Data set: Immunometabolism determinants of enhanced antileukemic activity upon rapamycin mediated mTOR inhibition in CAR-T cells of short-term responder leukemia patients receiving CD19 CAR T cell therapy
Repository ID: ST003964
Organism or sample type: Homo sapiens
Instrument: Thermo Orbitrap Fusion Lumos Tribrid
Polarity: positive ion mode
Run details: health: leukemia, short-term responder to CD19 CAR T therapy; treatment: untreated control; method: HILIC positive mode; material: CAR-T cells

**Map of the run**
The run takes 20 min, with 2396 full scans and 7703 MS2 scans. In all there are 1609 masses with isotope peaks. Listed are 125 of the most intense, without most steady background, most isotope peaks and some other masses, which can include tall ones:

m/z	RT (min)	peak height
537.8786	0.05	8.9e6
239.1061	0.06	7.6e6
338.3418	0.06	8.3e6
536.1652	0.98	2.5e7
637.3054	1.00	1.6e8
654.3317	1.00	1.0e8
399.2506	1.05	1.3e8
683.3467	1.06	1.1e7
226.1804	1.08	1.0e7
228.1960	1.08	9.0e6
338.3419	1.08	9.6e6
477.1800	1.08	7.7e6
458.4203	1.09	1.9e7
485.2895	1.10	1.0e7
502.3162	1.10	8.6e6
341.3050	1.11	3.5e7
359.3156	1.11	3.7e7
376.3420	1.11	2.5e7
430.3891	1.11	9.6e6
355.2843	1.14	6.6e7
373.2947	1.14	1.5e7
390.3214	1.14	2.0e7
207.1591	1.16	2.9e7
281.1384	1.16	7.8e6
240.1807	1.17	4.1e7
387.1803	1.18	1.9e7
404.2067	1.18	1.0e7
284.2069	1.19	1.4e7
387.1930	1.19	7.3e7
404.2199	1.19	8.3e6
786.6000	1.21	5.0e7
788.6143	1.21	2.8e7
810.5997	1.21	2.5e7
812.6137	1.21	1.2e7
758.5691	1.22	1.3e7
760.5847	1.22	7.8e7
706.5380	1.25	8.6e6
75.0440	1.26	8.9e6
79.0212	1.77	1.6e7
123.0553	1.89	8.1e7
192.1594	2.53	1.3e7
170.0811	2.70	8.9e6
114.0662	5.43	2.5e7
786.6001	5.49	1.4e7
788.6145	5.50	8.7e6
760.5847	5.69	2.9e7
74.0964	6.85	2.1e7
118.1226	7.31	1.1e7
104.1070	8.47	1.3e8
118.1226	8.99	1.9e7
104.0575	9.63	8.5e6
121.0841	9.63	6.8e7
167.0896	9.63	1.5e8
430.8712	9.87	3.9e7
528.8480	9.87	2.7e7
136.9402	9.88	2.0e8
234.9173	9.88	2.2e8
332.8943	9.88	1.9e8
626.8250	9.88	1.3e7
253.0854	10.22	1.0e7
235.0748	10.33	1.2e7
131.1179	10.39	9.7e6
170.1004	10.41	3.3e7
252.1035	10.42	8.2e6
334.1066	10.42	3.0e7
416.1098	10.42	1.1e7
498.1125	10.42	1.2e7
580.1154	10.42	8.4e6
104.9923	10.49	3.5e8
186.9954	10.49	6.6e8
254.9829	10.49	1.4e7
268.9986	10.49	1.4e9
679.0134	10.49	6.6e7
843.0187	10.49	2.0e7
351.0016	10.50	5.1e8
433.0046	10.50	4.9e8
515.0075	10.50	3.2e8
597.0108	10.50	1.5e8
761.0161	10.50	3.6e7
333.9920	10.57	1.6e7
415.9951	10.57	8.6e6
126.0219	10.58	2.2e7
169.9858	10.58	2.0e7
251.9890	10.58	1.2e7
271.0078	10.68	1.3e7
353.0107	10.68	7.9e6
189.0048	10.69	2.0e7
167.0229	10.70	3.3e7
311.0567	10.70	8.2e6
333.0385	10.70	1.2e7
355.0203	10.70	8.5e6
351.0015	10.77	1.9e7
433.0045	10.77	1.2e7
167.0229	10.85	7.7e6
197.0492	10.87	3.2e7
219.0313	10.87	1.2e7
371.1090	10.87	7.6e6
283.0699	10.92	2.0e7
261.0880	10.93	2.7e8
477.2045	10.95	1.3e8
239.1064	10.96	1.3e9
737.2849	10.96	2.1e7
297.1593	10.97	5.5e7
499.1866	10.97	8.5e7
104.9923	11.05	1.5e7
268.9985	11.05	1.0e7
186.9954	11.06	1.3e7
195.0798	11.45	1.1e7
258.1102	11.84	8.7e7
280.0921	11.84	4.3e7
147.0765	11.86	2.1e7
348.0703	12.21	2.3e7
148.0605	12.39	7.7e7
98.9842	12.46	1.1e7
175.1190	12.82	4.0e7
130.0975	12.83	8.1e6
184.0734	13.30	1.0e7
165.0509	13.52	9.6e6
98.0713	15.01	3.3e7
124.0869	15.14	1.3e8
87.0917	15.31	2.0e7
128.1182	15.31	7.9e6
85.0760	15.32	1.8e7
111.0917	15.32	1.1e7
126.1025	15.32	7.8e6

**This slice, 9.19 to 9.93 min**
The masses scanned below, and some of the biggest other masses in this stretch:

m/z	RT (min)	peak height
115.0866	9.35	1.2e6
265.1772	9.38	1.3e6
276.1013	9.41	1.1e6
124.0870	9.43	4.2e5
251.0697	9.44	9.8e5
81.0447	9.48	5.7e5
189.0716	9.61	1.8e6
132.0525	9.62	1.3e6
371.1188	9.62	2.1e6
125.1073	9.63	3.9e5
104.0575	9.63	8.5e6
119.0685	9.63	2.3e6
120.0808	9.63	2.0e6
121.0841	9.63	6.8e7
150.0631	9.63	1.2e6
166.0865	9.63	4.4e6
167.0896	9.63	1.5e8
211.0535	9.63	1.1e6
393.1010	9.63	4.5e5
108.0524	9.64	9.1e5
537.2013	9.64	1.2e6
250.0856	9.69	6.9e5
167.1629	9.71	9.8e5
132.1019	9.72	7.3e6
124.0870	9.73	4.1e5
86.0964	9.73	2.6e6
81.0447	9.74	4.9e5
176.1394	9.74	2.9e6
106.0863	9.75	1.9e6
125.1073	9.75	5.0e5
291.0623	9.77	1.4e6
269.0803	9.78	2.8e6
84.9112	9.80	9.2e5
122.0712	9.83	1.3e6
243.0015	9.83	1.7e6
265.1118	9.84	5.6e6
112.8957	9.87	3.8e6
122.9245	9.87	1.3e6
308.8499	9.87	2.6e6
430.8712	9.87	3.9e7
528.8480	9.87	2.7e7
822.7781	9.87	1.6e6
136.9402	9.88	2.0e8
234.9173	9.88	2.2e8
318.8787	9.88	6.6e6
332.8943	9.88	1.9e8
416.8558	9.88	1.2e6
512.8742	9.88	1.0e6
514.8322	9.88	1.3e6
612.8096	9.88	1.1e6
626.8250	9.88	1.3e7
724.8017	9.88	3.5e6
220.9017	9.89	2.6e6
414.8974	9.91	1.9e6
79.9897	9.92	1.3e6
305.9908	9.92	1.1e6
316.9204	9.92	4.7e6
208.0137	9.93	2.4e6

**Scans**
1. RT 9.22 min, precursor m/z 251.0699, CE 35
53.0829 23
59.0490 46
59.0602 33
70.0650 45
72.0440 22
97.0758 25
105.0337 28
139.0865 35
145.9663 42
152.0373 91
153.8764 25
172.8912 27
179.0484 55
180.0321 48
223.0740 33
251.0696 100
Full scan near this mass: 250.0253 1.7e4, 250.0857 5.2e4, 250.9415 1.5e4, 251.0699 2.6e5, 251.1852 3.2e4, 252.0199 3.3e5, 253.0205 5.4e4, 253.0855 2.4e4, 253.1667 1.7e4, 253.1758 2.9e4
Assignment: Composition C8H15N2O5S+; not identified further. (p = 0.99).
Fragment ions:
- 251.0696 C8H15N2O5S+ precursor
- 223.0740 C7H15N2O4S+
- 180.0321 C5H10NO4S+
- 179.0484 C5H11N2O3S+
- 152.0373 C4H10NO3S+
- 145.9663 C4H2O4S+•
- 139.0865 C7H11N2O+
- 105.0337 C7H5O+
- 97.0758 C5H9N2+
- 72.0440 C3H6NO+
- 70.0650 C4H8N+
- 59.0602 C2H7N2+
- 59.0490 C3H7O+

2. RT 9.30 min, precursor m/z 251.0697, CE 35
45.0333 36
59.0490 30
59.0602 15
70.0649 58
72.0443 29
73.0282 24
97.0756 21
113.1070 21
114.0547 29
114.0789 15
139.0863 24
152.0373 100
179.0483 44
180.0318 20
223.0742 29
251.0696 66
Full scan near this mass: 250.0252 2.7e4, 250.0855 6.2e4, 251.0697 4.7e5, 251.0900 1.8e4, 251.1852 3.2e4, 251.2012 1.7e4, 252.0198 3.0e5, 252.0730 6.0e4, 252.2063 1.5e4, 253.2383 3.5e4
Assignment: Composition C8H15N2O5S+; not identified further. (p = 0.95).
Fragment ions:
- 251.0696 C8H15N2O5S+ precursor
- 223.0742 C7H15N2O4S+
- 180.0318 C5H10NO4S+
- 179.0483 C5H11N2O3S+
- 152.0373 C4H10NO3S+
- 139.0863 C7H11N2O+
- 114.0547 C5H8NO2+
- 113.1070 C6H13N2+
- 97.0756 C5H9N2+
- 73.0282 C3H5O2+
- 72.0443 C3H6NO+
- 70.0649 C4H8N+
- 59.0602 C2H7N2+
- 59.0490 C3H7O+
- 45.0333 C2H5O+

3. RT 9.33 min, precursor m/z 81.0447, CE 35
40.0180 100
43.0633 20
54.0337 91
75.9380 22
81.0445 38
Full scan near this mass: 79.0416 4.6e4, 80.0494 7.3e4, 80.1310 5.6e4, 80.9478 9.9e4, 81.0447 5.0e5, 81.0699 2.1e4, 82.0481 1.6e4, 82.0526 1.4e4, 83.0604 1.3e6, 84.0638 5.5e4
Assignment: Composition C4H5N2+; not identified further. (p = 1.00).
Fragment ions:
- 81.0445 C4H5N2+ precursor
- 54.0337 C3H4N+
- 40.0180 C2H2N+

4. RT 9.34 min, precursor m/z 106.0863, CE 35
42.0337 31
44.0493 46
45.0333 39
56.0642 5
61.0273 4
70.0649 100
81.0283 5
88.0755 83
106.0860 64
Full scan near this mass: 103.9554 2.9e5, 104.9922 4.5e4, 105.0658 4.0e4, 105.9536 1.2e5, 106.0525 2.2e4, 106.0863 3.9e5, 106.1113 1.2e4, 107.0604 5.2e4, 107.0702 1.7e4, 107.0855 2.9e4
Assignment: Diethanolamine, C4H11NO2, [M+H]+, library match (level 2). SMILES OCCNCCO.
Fragment ions:
- 106.0860 C4H12NO2+ precursor
- 88.0755 C4H10NO+
- 70.0649 C4H8N+
- 45.0333 C2H5O+
- 44.0493 C2H6N+
- 42.0337 C2H4N+

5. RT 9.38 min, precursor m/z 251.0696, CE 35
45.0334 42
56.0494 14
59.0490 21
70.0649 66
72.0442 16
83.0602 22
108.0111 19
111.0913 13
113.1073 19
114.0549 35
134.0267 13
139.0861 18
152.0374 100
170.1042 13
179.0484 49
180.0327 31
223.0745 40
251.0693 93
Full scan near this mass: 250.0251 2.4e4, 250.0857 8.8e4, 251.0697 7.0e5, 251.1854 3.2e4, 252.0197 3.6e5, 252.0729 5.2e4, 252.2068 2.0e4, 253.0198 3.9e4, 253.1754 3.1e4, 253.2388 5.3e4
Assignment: Composition C8H15N2O5S+; not identified further. (p = 0.95).
Fragment ions:
- 251.0693 C8H15N2O5S+ precursor
- 223.0745 C7H15N2O4S+
- 180.0327 C5H10NO4S+
- 179.0484 C5H11N2O3S+
- 152.0374 C4H10NO3S+
- 139.0861 C7H11N2O+
- 134.0267 C4H8NO2S+
- 114.0549 C5H8NO2+
- 113.1073 C6H13N2+
- 111.0913 C6H11N2+
- 108.0111 C2H6NO2S+
- 83.0602 C4H7N2+
- 72.0442 C3H6NO+
- 70.0649 C4H8N+
- 59.0490 C3H7O+
- 56.0494 C3H6N+
- 45.0334 C2H5O+

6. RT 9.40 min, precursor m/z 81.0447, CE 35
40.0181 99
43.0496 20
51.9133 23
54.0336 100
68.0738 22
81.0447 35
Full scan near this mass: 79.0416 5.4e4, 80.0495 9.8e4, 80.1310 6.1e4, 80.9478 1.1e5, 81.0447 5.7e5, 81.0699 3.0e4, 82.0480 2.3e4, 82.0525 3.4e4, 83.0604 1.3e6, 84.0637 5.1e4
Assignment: Composition C4H5N2+; not identified further. (p = 1.00).
Fragment ions:
- 81.0447 C4H5N2+ precursor
- 54.0336 C3H4N+
- 40.0181 C2H2N+

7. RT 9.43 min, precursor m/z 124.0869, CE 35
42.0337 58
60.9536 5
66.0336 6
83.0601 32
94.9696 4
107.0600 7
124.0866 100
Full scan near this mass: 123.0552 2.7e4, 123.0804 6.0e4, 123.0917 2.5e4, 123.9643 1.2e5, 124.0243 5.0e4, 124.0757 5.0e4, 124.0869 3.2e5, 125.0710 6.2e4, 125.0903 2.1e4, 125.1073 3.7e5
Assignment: Composition C6H10N3+; not identified further. (p = 1.00).
Fragment ions:
- 124.0866 C6H10N3+ precursor
- 107.0600 C6H7N2+
- 83.0601 C4H7N2+
- 66.0336 C4H4N+
- 42.0337 C2H4N+

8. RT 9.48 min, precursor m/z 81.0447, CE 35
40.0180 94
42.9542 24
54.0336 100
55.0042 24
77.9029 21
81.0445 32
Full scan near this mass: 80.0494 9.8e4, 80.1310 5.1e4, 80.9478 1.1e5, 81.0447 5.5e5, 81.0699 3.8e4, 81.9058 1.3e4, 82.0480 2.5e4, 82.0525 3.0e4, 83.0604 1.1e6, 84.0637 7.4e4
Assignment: Composition C4H5N2+; not identified further. (p = 1.00).
Fragment ions:
- 81.0445 C4H5N2+ precursor
- 54.0336 C3H4N+
- 40.0180 C2H2N+

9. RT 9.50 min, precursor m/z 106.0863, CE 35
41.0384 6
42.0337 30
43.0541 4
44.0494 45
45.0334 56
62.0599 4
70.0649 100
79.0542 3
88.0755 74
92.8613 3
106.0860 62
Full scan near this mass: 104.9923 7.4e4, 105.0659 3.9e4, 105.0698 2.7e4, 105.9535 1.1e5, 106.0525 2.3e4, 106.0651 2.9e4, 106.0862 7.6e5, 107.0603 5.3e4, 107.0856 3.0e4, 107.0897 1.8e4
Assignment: Neutral formula C4H11NO2 ([M+H]+); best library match Diethanolamine, SMILES OCCNCCO.
Fragment ions:
- 106.0860 C4H12NO2+ precursor
- 88.0755 C4H10NO+
- 70.0649 C4H8N+
- 62.0599 C2H8NO+
- 45.0334 C2H5O+
- 44.0494 C2H6N+
- 43.0541 C3H7+
- 42.0337 C2H4N+
- 41.0384 C3H5+

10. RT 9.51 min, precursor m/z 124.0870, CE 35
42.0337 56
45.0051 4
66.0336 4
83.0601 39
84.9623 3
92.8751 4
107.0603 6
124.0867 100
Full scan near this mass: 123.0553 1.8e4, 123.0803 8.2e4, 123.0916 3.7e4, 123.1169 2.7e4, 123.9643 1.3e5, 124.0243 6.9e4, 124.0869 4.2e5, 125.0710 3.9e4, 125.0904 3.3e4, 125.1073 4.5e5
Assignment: Composition C6H10N3+; not identified further. (p = 0.98).
Fragment ions:
- 124.0867 C6H10N3+ precursor
- 107.0603 C6H7N2+
- 83.0601 C4H7N2+
- 66.0336 C4H4N+
- 42.0337 C2H4N+

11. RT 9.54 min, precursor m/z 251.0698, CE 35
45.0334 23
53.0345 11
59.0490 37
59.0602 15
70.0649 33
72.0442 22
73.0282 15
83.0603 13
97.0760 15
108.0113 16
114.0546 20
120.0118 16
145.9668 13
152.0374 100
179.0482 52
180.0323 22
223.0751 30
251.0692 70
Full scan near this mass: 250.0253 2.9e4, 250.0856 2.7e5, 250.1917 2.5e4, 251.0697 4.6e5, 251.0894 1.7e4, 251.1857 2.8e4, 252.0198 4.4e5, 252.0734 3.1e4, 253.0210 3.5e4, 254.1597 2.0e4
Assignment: Composition C8H15N2O5S+; not identified further. (p = 0.95).
Fragment ions:
- 251.0692 C8H15N2O5S+ precursor
- 223.0751 C7H15N2O4S+
- 180.0323 C5H10NO4S+
- 179.0482 C5H11N2O3S+
- 152.0374 C4H10NO3S+
- 145.9668 C4H2O4S+•
- 120.0118 C3H6NO2S+
- 114.0546 C5H8NO2+
- 108.0113 C2H6NO2S+
- 97.0760 C5H9N2+
- 83.0603 C4H7N2+
- 73.0282 C3H5O2+
- 72.0442 C3H6NO+
- 70.0649 C4H8N+
- 59.0602 C2H7N2+
- 59.0490 C3H7O+
- 45.0334 C2H5O+

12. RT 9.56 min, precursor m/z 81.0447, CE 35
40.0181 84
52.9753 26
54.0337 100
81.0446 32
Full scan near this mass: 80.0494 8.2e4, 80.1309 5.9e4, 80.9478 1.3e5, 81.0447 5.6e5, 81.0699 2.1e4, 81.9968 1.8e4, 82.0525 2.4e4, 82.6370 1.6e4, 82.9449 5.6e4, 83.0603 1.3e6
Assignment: Composition C4H5N2+; not identified further. (p = 0.99).
Fragment ions:
- 81.0446 C4H5N2+ precursor
- 54.0337 C3H4N+
- 40.0181 C2H2N+

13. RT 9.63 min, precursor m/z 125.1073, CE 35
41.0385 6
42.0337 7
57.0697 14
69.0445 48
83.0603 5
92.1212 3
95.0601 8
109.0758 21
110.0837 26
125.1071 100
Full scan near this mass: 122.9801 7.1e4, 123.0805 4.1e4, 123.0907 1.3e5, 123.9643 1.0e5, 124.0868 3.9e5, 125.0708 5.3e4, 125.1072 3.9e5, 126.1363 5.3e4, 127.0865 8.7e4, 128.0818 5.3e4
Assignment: Composition C7H13N2+; not identified further. (p = 1.00).
Fragment ions:
- 125.1071 C7H13N2+ precursor
- 109.0758 C6H9N2+
- 95.0601 C5H7N2+
- 83.0603 C4H7N2+
- 69.0445 C3H5N2+
- 57.0697 C4H9+
- 42.0337 C2H4N+
- 41.0385 C3H5+

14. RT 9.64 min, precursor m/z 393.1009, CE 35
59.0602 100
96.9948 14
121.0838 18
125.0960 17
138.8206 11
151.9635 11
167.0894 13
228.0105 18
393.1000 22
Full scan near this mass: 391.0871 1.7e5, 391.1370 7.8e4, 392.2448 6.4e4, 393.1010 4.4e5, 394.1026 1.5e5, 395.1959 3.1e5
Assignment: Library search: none. No formula scored well. By mass alone: 125.0960 C8H13O+, 59.0602 C2H7N2+.

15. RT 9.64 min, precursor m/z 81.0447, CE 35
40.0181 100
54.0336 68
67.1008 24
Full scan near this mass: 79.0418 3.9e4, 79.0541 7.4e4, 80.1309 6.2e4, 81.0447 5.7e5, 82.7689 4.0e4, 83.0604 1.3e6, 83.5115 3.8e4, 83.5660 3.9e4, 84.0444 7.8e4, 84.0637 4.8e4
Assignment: Composition C4H5N2+; not identified further. (p = 0.99).
Fragment ions:
- 54.0336 C3H4N+
- 40.0181 C2H2N+

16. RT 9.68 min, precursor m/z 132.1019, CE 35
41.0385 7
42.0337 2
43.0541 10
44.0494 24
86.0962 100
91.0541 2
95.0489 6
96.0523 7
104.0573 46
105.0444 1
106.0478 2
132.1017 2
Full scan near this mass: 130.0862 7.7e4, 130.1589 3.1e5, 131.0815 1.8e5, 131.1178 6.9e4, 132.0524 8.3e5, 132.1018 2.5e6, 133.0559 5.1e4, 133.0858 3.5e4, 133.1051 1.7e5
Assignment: C6H14NO2+; most likely C6H13NO2 as [M+H]+. No structure assigned. (p = 0.97). Likely class: Carboxylic acids and derivatives.
Fragment ions:
- 132.1017 C6H14NO2+ precursor
- 86.0962 C5H12N+
- 44.0494 C2H6N+
- 43.0541 C3H7+
- 41.0385 C3H5+
Structure candidates for C6H13NO2 [M+H]+, most likely first:
- Leucine, CC(C)CC(N)C(=O)O 0.43
- Isoleucine, CCC(C)C(N)C(=O)O 0.09
- not listed 0.48

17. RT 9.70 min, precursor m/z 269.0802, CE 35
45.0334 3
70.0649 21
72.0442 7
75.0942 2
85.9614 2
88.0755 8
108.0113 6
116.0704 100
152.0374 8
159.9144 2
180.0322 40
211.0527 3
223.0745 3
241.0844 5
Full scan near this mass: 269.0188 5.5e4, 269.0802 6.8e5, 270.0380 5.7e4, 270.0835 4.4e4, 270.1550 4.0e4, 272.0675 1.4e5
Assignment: C8H17N2O6S+; most likely C8H16N2O6S as [M+H]+. No structure assigned. (p = 0.94).
Fragment ions:
- 241.0844 C7H17N2O5S+
- 180.0322 C5H10NO4S+
- 152.0374 C4H10NO3S+
- 116.0704 C5H10NO2+
- 108.0113 C2H6NO2S+
- 88.0755 C4H10NO+
- 72.0442 C3H6NO+
- 70.0649 C4H8N+
Structure candidates for C8H16N2O6S [M+H]+, most likely first:
- O=CN(CCO)CCN(C=O)CCS(=O)(=O)O 0.46
- not listed 0.54

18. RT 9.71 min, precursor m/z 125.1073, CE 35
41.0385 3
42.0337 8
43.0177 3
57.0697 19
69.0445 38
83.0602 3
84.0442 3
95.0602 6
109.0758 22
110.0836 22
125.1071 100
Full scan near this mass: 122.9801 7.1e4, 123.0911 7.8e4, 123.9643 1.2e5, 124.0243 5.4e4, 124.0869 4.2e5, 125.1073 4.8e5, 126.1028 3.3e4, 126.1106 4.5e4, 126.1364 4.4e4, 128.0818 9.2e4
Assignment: Composition C7H13N2+; not identified further. (p = 1.00).
Fragment ions:
- 125.1071 C7H13N2+ precursor
- 109.0758 C6H9N2+
- 95.0602 C5H7N2+
- 83.0602 C4H7N2+
- 69.0445 C3H5N2+
- 57.0697 C4H9+
- 42.0337 C2H4N+
- 41.0385 C3H5+

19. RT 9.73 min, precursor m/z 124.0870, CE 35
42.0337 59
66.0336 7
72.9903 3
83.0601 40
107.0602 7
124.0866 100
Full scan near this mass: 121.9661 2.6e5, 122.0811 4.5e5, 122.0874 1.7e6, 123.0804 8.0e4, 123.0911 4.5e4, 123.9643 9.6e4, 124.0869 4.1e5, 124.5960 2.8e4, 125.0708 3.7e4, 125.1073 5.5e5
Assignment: Composition C6H10N3+; not identified further. (p = 1.00).
Fragment ions:
- 124.0866 C6H10N3+ precursor
- 107.0602 C6H7N2+
- 83.0601 C4H7N2+
- 66.0336 C4H4N+
- 42.0337 C2H4N+

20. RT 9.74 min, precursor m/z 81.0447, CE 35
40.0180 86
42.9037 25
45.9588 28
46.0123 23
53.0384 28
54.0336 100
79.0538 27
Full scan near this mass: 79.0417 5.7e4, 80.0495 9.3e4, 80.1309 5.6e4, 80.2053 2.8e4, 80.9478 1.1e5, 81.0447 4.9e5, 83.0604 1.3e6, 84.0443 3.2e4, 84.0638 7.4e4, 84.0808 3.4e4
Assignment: Composition C4H5N2+; not identified further. (p = 1.00).
Fragment ions:
- 54.0336 C3H4N+
- 40.0180 C2H2N+

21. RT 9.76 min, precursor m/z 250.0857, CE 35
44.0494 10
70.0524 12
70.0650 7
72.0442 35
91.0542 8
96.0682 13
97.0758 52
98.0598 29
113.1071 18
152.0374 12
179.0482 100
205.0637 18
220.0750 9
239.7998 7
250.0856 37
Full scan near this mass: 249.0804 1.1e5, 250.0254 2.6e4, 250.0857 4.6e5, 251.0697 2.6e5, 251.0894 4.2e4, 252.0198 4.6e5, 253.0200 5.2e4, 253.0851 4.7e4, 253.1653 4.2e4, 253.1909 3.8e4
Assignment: Best formula C8H15N3O4S as [M+H]+; not identified further.
Fragment ions:
- 250.0856 C8H16N3O4S+ precursor
- 220.0750 C7H14N3O3S+
- 205.0637 C7H13N2O3S+
- 179.0482 C5H11N2O3S+
- 152.0374 C4H10NO3S+
- 113.1071 C6H13N2+
- 98.0598 C5H8NO+
- 97.0758 C5H9N2+
- 91.0542 C7H7+
- 72.0442 C3H6NO+
- 70.0650 C4H8N+
- 44.0494 C2H6N+

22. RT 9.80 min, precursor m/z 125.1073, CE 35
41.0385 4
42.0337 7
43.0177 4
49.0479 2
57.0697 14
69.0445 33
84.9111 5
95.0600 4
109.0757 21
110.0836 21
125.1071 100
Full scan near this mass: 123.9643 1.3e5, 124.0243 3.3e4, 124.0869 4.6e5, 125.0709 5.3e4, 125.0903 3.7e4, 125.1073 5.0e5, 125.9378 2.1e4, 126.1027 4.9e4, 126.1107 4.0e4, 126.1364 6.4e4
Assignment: Composition C7H13N2+; not identified further. (p = 1.00).
Fragment ions:
- 125.1071 C7H13N2+ precursor
- 109.0757 C6H9N2+
- 95.0600 C5H7N2+
- 69.0445 C3H5N2+
- 57.0697 C4H9+
- 42.0337 C2H4N+
- 41.0385 C3H5+

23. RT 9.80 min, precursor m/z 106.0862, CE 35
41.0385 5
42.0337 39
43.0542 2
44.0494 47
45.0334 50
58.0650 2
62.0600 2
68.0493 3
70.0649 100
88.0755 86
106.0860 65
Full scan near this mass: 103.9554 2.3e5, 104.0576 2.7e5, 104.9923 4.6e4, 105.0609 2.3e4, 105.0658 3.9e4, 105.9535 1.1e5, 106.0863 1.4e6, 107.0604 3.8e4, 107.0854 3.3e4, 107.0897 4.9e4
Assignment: C4H11NO2, seen as [M+H]+. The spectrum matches Diethanolamine, OCCNCCO (MSI level 2).
Fragment ions:
- 106.0860 C4H12NO2+ precursor
- 88.0755 C4H10NO+
- 70.0649 C4H8N+
- 62.0600 C2H8NO+
- 45.0334 C2H5O+
- 44.0494 C2H6N+
- 43.0542 C3H7+
- 42.0337 C2H4N+
- 41.0385 C3H5+

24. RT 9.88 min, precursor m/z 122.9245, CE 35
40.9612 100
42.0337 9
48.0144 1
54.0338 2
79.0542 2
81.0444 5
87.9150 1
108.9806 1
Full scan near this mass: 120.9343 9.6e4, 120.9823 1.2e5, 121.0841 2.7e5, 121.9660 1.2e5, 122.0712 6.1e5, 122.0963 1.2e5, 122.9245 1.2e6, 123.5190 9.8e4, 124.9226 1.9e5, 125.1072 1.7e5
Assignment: Likely inorganic or metal-containing ion. (p = 0.80)

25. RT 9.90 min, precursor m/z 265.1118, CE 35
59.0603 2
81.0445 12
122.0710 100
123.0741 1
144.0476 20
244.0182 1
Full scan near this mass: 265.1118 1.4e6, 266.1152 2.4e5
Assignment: Composition C12H17N4OS+; not identified further. (p = 1.00).
Fragment ions:
- 144.0476 C6H10NOS+
- 122.0710 C6H8N3+
- 81.0445 C4H5N2+

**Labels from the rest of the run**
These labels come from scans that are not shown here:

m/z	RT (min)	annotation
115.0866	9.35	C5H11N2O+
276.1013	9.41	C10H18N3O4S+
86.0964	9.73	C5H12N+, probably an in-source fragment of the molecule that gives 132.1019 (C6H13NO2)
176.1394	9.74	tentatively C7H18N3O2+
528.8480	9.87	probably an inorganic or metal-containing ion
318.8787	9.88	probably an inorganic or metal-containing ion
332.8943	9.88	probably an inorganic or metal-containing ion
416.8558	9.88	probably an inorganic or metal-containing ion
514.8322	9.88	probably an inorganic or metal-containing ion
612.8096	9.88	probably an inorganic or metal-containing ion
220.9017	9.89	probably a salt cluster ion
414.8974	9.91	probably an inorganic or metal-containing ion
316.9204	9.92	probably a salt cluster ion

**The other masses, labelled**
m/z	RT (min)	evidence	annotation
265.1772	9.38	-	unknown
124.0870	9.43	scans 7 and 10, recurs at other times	C6H10N3+ (perhaps background, or a peak's tail)
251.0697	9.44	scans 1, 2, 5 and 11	C8H15N2O5S+
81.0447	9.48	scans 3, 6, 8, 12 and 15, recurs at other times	C4H5N2+ (perhaps background, or a peak's tail)
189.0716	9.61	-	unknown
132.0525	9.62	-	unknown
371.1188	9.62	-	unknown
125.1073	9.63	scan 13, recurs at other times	C7H13N2+ (perhaps background, or a peak's tail)
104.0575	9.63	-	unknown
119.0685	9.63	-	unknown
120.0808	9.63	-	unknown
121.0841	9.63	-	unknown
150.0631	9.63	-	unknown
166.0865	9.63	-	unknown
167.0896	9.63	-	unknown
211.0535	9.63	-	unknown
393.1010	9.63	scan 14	unknown
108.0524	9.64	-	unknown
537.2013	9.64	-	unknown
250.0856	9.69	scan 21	probably C8H15N3O4S [M+H]+
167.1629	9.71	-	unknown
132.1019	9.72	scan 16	probably C6H13NO2 [M+H]+
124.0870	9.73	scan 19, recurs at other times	C6H10N3+ (perhaps background, or a peak's tail)
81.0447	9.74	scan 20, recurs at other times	C4H5N2+ (perhaps background, or a peak's tail)
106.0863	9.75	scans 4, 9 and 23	putatively Diethanolamine, C4H11NO2 [M+H]+, usually a lab contaminant
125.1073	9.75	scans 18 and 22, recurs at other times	C7H13N2+ (perhaps background, or a peak's tail)
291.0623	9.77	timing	probably [M+Na]+ of the molecule that gives 269.0803 (C8H16N2O6S)
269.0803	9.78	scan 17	probably C8H16N2O6S [M+H]+
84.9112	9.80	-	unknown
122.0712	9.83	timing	probably an in-source fragment of the molecule that gives 265.1118 (C12H17N4OS+)
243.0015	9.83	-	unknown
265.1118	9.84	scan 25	C12H17N4OS+
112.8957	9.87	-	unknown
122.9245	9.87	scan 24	probably an inorganic or metal-containing ion
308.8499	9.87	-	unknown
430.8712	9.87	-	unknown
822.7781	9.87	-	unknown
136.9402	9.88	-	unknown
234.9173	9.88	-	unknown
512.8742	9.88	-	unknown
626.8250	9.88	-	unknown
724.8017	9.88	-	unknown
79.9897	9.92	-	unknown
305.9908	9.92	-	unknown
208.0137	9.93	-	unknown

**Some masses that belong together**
- At 9.72 min, 2 masses probably come from one molecule, C6H13NO2: 132.1019 [M+H]+ and 86.0964 fragment.
- At 9.78 min, 2 masses probably come from one molecule, C8H16N2O6S: 269.0803 [M+H]+ and 291.0623 [M+Na]+.